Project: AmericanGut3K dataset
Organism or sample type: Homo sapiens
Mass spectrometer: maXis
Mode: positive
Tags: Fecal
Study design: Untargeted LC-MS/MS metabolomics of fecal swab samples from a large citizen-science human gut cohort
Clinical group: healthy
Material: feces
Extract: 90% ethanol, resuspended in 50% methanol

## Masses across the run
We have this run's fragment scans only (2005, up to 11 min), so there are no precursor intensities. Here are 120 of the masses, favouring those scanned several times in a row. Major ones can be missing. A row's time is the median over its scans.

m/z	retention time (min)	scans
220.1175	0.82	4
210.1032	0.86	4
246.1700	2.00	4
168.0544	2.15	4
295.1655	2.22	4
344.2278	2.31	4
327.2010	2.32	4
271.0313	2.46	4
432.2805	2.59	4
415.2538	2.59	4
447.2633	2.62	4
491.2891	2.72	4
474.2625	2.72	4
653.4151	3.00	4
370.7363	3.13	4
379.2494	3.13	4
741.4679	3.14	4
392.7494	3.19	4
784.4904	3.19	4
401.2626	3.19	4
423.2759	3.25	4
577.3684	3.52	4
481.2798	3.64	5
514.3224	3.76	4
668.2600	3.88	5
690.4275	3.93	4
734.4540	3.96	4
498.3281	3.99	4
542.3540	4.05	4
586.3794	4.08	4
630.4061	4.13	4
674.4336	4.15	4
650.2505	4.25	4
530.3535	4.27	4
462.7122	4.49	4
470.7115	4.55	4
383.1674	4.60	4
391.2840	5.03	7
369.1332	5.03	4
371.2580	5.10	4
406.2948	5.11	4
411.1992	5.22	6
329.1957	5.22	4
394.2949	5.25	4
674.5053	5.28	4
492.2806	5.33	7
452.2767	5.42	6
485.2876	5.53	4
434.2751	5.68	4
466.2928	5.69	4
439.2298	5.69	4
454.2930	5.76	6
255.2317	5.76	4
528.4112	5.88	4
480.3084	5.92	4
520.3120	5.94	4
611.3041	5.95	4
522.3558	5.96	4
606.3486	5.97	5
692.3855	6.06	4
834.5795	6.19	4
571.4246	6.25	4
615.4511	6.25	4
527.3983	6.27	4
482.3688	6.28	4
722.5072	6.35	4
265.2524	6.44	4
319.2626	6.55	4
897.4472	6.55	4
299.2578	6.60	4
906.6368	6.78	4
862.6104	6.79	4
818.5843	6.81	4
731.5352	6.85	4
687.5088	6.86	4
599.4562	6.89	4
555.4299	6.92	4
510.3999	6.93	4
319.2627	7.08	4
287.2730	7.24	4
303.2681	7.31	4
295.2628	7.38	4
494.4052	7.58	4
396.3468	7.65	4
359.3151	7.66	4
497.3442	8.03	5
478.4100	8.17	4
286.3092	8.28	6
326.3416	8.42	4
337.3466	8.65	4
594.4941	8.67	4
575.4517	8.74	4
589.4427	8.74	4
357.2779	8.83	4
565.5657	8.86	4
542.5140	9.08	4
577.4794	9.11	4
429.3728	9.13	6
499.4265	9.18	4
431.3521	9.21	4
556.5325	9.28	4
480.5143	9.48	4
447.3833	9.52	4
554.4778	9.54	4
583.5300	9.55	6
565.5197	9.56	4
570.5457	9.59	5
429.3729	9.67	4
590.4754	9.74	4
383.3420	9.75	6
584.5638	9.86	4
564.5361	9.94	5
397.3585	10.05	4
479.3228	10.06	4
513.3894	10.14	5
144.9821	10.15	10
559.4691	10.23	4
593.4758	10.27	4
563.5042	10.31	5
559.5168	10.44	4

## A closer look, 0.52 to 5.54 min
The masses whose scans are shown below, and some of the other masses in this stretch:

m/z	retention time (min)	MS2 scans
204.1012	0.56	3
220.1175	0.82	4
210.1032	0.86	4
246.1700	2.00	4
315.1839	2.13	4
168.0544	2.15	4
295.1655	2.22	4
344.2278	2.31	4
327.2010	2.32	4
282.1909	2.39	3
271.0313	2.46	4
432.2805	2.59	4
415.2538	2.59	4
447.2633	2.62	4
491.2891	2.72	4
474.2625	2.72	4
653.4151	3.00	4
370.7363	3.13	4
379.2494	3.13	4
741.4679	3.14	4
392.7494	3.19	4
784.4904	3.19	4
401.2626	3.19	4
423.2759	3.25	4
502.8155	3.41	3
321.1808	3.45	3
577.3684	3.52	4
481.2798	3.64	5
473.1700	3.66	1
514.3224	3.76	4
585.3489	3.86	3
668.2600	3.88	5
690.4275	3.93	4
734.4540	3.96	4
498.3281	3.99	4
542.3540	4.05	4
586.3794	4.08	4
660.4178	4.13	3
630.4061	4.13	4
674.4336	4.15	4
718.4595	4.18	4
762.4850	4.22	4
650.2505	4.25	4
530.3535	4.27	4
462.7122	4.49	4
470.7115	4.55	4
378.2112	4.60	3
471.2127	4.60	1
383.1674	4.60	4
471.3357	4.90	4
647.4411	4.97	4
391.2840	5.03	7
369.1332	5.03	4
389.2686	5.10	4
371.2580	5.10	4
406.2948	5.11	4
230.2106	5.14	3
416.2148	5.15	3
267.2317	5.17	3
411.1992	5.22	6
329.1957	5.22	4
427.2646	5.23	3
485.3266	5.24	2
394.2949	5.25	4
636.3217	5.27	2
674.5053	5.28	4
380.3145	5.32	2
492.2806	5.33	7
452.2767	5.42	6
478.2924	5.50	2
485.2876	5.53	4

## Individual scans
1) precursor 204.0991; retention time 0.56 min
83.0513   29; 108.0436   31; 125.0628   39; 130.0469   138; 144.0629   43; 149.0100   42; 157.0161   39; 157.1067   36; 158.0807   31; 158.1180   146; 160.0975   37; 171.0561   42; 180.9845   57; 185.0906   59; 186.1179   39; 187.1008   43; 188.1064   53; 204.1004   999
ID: Best ion formula, uncertain: C10H15NNaO2+. Another ion of the same compound would help confirm this.

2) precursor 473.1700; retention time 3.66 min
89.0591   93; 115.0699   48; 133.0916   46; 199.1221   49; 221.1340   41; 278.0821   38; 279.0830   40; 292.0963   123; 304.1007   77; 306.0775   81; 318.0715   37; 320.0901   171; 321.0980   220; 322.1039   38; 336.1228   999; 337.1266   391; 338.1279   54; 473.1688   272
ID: Best ion formula, uncertain: C27H25N2O6+.
Possible structures for C27H25N2O6 [M]+ (probability): COc1cc2c(cc1OC)-c1cc3ccc(OC)c(OCc4cccc([N+](=O)[O-])c4)c3c[n+]1CC2 (0.14); COc1cc2c(cc1OC)-c1cc3ccc(OC)c(OCc4ccc([N+](=O)[O-])cc4)c3c[n+]1CC2 (0.14); COc1cc2c(cc1OC)-c1cc3ccc(OC)c(OCc4ccccc4[N+](=O)[O-])c3c[n+]1CC2 (0.11); none of these (0.61)
Assigned peaks: 199.1221: C13H15N2+; 292.0963: C18H14NO3+; 320.0901: C19H14NO4+; 321.0980: C19H15NO4+•; 336.1228: C20H18NO4+; 473.1688: precursor

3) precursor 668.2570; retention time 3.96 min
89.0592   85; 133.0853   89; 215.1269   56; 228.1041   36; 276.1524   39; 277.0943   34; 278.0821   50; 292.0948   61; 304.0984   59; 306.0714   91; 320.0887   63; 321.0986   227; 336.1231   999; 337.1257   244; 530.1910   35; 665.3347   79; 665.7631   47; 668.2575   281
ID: Fragments with one fitting formula: 133.0853 C6H13O3+, 89.0592 C4H9O2+. Formula: undetermined. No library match.

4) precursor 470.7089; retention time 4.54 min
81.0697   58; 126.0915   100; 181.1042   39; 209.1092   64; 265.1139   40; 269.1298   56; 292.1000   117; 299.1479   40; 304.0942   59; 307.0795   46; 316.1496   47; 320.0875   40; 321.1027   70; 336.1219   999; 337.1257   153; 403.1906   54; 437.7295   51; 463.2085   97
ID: Fragments with one fitting formula: 126.0915 C7H12NO+, 81.0697 C6H9+. Formula: undetermined. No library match.

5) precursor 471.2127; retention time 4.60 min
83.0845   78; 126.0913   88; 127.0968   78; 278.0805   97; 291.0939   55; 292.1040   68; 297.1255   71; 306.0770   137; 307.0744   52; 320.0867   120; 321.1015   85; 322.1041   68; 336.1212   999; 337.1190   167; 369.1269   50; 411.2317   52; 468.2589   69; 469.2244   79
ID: Best ion formula, uncertain: C25H31N2O7+.
Assigned peaks: 83.0845: C6H11+; 126.0913: C7H12NO+; 278.0805: C17H12NO3+; 336.1212: C20H18NO4+

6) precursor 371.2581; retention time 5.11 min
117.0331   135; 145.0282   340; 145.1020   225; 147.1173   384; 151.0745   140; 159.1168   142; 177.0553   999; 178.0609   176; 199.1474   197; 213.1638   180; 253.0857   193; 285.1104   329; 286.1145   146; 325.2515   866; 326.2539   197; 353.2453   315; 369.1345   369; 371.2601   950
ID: Neutral losses: CH2O2 to 325.2515. Fragments with one fitting formula: 159.1168 C12H15+. Formula: undetermined. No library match.

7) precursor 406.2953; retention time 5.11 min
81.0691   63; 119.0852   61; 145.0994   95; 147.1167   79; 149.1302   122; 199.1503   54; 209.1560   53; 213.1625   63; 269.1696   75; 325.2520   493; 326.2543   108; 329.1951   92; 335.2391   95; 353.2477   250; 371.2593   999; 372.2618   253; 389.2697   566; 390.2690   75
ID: Ion formula C24H40NO4+; adduct and structure open. A better scan would help confirm this.

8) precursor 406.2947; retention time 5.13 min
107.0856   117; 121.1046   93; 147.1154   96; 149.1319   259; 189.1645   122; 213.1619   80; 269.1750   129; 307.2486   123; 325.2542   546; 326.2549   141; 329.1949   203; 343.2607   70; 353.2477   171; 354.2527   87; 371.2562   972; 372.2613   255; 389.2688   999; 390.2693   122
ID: Likely formula C24H36O4 ([M+NH4]+, ion C24H40NO4+). Likely class: Steroids and steroid derivatives. A better scan would help confirm this.
Possible structures for C24H36O4 [M+NH4]+ (probability): 3,12-Diketocholanic acid, CC(CCC(=O)O)C1CCC2C3CCC4CC(=O)CCC4(C)C3CC(=O)C12C (0.23); 3,7-Diketocholanic acid, CC(CCC(=O)O)C1CCC2C3C(=O)CC4CC(=O)CCC4(C)C3CCC12C (0.06); 7alpha-hydroxy-3-oxochol-4-en-24-oate, CC(CCC(=O)O)C1CCC2C3C(O)CC4=CC(=O)CCC4(C)C3CCC12C (0.04); none of these (0.67)
Assigned peaks: 107.0856: C8H11+; 149.1319: C11H17+; 269.1750: C15H25O4+; 353.2477: C24H33O2+ (loss of 2 H2O + NH3); 371.2562: C24H35O3+ (loss of H2O + NH3); 389.2688: C24H37O4+ (loss of NH3)

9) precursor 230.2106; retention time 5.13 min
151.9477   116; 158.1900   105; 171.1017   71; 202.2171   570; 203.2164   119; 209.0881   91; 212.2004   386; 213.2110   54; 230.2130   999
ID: Neutral losses: H2O to 212.2004. Fragments with one fitting formula: 158.1900 C10H24N+. Formula: undetermined. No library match.

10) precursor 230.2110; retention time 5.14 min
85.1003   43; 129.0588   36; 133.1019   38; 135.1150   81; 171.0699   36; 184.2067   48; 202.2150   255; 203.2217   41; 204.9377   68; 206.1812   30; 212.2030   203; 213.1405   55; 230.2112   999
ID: Ion formula C13H28NO2+; adduct and structure open. A better scan would help confirm this.

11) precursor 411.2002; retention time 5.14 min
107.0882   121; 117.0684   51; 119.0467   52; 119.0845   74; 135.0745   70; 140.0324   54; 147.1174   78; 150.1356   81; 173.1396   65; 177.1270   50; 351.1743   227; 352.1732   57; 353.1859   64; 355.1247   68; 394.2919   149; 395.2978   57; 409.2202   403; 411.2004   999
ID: Best ion formula, uncertain: C19H32NaO8+. A better scan would help confirm this.

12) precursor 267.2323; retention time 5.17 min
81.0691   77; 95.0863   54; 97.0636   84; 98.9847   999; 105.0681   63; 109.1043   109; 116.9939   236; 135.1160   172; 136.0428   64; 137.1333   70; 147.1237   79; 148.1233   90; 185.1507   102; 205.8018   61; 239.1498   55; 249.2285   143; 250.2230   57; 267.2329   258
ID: Ion formula C17H31O2+; adduct and structure open. A better scan would help confirm this. Much of the strong signal is not assigned to this ion.

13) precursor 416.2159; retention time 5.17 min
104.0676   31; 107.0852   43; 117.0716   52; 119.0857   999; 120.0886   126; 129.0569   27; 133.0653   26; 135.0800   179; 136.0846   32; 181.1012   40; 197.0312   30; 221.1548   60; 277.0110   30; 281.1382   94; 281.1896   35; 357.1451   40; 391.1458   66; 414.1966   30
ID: Fragments with one fitting formula: 135.0800 C9H11O+, 119.0857 C9H11+. Formula: undetermined. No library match.

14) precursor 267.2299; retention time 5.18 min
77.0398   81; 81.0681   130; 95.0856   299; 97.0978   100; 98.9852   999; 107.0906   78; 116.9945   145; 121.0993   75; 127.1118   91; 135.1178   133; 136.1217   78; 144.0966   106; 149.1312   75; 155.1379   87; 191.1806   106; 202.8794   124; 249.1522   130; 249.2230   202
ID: Formula: undetermined. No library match.

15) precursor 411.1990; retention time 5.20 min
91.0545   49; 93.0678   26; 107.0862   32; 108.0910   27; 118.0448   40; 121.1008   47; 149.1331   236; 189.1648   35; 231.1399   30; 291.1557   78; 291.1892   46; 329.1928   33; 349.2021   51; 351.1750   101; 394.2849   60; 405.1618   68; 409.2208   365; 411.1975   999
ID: Best ion formula, uncertain: C19H32NaO8+.

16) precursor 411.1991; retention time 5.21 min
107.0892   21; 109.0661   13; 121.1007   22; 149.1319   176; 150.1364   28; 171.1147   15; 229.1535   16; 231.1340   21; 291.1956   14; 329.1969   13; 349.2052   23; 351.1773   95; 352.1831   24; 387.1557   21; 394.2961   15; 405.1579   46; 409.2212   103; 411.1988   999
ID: Best ion formula, uncertain: C19H32NaO8+. A better scan would help confirm this.
Assigned peaks: 121.1007: C9H13+; 149.1319: C11H17+; 291.1956: C18H27O3+; 351.1773: C17H28NaO6+ (loss of C2H4O2); 411.1988: precursor

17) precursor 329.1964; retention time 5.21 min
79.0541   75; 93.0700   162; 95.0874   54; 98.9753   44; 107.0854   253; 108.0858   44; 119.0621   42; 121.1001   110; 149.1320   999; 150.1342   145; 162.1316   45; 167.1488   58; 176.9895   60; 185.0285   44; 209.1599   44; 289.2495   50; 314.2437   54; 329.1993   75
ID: Likely formula C17H28O6 ([M+H]+, ion C17H29O6+). A better scan would help confirm this.
Assigned peaks: 79.0541: C6H7+; 93.0700: C7H9+; 107.0854: C8H11+; 121.1001: C9H13+; 149.1320: C11H17+

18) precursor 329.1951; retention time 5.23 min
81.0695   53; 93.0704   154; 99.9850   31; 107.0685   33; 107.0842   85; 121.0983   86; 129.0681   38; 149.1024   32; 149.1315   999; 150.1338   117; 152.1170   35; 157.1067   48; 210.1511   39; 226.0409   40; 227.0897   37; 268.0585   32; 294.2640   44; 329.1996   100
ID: Likely formula C17H28O6 ([M+H]+, ion C17H29O6+). A better scan would help confirm this.
Assigned peaks: 81.0695: C6H9+; 93.0704: C7H9+; 149.1315: C11H17+

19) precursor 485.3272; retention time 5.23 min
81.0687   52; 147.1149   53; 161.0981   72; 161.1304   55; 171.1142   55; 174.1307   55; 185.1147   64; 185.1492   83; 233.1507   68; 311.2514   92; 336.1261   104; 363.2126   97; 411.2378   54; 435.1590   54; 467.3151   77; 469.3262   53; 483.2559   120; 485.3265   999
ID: Best ion formula, uncertain: C30H45O5+. A better scan would help confirm this.

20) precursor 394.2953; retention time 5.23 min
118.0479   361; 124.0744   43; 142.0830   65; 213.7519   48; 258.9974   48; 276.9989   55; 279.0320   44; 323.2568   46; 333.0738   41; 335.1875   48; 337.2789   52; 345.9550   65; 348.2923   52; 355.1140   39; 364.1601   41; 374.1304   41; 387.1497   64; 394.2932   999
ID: Best ion formula, uncertain: C23H40NO4+. A better scan would help confirm this.

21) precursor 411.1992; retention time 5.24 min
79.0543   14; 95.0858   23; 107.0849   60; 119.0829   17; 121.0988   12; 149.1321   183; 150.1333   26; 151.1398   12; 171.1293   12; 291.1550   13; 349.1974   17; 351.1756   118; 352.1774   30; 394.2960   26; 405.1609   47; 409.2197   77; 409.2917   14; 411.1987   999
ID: Likely formula C19H32O8 ([M+Na]+, ion C19H32NaO8+).

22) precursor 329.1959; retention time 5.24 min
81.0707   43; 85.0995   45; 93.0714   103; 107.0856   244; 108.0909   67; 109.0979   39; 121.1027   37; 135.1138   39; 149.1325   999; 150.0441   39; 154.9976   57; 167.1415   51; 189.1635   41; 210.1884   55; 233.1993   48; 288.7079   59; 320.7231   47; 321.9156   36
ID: Likely formula C17H28O6 ([M+H]+, ion C17H29O6+). A better scan would help confirm this.
Assigned peaks: 81.0707: C6H9+; 107.0856: C8H11+; 149.1325: C11H17+; 189.1635: C14H21+

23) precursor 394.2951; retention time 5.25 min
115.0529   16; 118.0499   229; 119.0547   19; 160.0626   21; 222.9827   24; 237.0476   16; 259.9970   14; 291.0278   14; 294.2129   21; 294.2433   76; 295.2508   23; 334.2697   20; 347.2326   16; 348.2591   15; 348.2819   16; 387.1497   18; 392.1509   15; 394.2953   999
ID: Best ion formula, uncertain: C23H40NO4+.
Assigned peaks: 118.0499: C4H8NO3+; 394.2953: precursor

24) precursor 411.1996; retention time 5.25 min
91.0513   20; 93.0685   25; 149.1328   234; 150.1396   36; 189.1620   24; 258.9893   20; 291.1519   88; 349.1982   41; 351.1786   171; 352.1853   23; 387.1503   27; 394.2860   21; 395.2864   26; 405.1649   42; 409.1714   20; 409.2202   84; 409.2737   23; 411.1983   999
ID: Best ion formula, uncertain: C19H32NaO8+. A better scan would help confirm this.
Assigned peaks: 149.1328: C11H17+; 349.1982: C18H30NaO5+ (loss of CH2O3); 351.1786: C19H27O6+; 411.1983: precursor

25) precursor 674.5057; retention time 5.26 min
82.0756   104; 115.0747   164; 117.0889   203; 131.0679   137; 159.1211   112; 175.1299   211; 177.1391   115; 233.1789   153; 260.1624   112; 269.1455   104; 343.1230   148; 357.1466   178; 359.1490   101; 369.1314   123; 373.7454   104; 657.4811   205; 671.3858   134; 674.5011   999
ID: Best ion formula, uncertain: C33H72NO12+. A better scan would help confirm this.

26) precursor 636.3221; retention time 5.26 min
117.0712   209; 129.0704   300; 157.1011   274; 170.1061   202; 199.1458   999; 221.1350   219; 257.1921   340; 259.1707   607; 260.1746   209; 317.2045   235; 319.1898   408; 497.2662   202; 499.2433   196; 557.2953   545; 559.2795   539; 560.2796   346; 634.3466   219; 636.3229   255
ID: Fragments with one fitting formula: 157.1011 C12H13+. Formula: undetermined. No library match.

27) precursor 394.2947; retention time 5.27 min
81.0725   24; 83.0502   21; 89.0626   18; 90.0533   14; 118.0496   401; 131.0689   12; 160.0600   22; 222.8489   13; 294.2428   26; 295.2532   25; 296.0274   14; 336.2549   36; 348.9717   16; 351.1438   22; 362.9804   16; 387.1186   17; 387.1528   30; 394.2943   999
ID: Best ion formula, uncertain: C23H40NO4+.
Assigned peaks: 118.0496: C4H8NO3+; 160.0600: C6H10NO4+; 294.2428: C18H32NO2+; 394.2943: precursor

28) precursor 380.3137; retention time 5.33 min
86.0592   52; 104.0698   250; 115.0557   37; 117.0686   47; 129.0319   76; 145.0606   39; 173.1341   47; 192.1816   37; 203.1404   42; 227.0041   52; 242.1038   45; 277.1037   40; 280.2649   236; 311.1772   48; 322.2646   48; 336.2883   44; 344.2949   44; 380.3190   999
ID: Fragments with one fitting formula: 145.0606 C5H9N2O3+, 104.0698 C4H10NO2+. Formula: undetermined. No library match.

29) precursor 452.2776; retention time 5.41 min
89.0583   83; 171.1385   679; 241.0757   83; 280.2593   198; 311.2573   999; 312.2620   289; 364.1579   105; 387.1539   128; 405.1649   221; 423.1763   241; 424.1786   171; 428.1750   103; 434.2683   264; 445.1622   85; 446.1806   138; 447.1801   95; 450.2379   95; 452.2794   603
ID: Level 3: LPE 16:1 | C21H42NO7P | [M+H]+.
Assigned peaks: 171.1385: C10H19O2+; 311.2573: C19H35O3+; 452.2794: precursor

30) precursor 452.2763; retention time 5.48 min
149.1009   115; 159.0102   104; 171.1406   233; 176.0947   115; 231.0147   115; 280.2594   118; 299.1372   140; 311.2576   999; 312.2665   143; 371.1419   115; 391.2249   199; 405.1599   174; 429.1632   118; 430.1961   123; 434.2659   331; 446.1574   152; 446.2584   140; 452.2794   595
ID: Lipid: LPE 16:1 (C21H42NO7P, [M+H]+).
Assigned peaks: 311.2576: C19H35O3+; 391.2249: C19H36O6P+ (loss of C2H7NO); 434.2659: C21H41NO6P+ (loss of H2O); 452.2794: precursor

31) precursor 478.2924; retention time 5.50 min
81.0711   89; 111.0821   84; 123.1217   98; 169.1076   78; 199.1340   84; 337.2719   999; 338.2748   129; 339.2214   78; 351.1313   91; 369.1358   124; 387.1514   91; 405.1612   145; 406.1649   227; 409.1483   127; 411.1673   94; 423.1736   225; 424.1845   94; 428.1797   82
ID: Ion formula C23H45NO7P+; adduct and structure open. Likely class: Glycerophospholipids.
Assigned peaks: 337.2719: C21H37O3+

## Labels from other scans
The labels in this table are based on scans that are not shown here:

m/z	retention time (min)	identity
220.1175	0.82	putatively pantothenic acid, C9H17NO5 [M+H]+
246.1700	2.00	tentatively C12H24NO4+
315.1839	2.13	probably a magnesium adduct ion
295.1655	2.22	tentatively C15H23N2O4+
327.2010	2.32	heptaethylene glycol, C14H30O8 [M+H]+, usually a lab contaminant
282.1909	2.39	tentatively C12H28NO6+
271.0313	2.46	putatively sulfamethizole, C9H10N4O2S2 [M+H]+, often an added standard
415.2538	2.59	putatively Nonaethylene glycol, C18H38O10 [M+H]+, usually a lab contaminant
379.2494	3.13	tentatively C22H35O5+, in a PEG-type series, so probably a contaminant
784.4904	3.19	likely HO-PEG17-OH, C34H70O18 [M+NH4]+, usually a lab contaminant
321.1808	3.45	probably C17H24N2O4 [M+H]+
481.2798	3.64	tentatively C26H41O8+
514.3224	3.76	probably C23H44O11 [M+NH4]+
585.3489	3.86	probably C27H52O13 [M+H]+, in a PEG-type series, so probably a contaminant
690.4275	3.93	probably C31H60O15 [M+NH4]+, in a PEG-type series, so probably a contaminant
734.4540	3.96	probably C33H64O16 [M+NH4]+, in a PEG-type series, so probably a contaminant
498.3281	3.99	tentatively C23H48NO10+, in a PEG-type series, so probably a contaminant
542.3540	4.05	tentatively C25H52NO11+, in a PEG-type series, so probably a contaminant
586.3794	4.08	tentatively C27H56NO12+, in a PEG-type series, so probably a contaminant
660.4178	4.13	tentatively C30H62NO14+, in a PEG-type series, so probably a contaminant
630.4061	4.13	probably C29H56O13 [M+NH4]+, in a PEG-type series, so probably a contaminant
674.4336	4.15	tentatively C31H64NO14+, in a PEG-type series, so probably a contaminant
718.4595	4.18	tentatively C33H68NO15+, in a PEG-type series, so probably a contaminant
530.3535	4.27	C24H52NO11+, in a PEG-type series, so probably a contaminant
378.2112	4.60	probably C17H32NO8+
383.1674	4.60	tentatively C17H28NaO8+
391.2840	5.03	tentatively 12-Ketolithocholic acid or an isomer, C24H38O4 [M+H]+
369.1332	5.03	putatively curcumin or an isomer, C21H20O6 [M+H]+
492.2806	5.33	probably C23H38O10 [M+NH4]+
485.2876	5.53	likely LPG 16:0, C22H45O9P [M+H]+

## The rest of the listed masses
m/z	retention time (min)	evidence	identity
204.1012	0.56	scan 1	tentatively C10H15NNaO2+
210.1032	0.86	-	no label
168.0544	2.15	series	probably an ethoxylated polymer, one of a series with steps of C2H4O
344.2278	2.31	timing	probably [M+NH4]+ of the molecule that gives 327.2010 (heptaethylene glycol), usually a lab contaminant
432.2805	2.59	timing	probably [M+NH4]+ of the molecule that gives 415.2538 (putatively Nonaethylene glycol), usually a lab contaminant
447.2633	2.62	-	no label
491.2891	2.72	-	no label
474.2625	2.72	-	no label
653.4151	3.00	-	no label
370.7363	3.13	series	probably an ethoxylated polymer, one of a series with steps of C2H4O
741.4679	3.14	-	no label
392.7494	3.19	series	probably an ethoxylated polymer, one of a series with steps of C2H4O
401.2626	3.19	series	probably an ethoxylated polymer, one of a series with steps of C2H4O
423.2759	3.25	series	probably an ethoxylated polymer, one of a series with steps of C2H4O
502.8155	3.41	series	probably an ethoxylated polymer, one of a series with steps of C2H4O
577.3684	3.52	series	probably an ethoxylated polymer, one of a series with steps of C2H4O
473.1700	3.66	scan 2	tentatively C27H25N2O6+
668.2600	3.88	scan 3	no label
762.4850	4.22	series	probably an ethoxylated polymer, one of a series with steps of C2H4O
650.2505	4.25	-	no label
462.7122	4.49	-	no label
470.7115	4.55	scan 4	no label
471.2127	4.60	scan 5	tentatively C25H31N2O7+
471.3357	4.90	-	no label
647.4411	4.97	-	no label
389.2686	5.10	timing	probably [M+H]+ of the molecule that gives 406.2948 (C24H36O4)
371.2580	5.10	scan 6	no label
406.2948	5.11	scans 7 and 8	probably C24H36O4 [M+NH4]+
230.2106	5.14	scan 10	probably C13H28NO2+
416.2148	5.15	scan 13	no label
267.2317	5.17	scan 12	probably C17H31O2+ (the spectrum may be mixed)
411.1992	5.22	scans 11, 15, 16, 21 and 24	probably C19H32O8 [M+Na]+
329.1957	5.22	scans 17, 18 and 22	probably C17H28O6 [M+H]+
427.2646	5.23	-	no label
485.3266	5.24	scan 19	tentatively C30H45O5+
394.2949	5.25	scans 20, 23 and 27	tentatively C23H40NO4+
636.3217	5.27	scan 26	no label
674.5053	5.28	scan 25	tentatively C33H72NO12+
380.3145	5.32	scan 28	no label
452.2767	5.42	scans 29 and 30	LPE 16:1, C21H42NO7P [M+H]+
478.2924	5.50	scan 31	C23H45NO7P+

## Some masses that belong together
- At 2.32 min, 2 masses probably come from one molecule, heptaethylene glycol (C14H30O8), usually a lab contaminant: 327.2010 [M+H]+ and 344.2278 [M+NH4]+.
- At 2.59 min, 2 masses probably come from one molecule, putatively Nonaethylene glycol (C18H38O10), usually a lab contaminant: 415.2538 [M+H]+ and 432.2805 [M+NH4]+.
- At 5.11 min, 2 masses probably come from one molecule, C24H36O4: 406.2948 [M+NH4]+ and 389.2686 [M+H]+.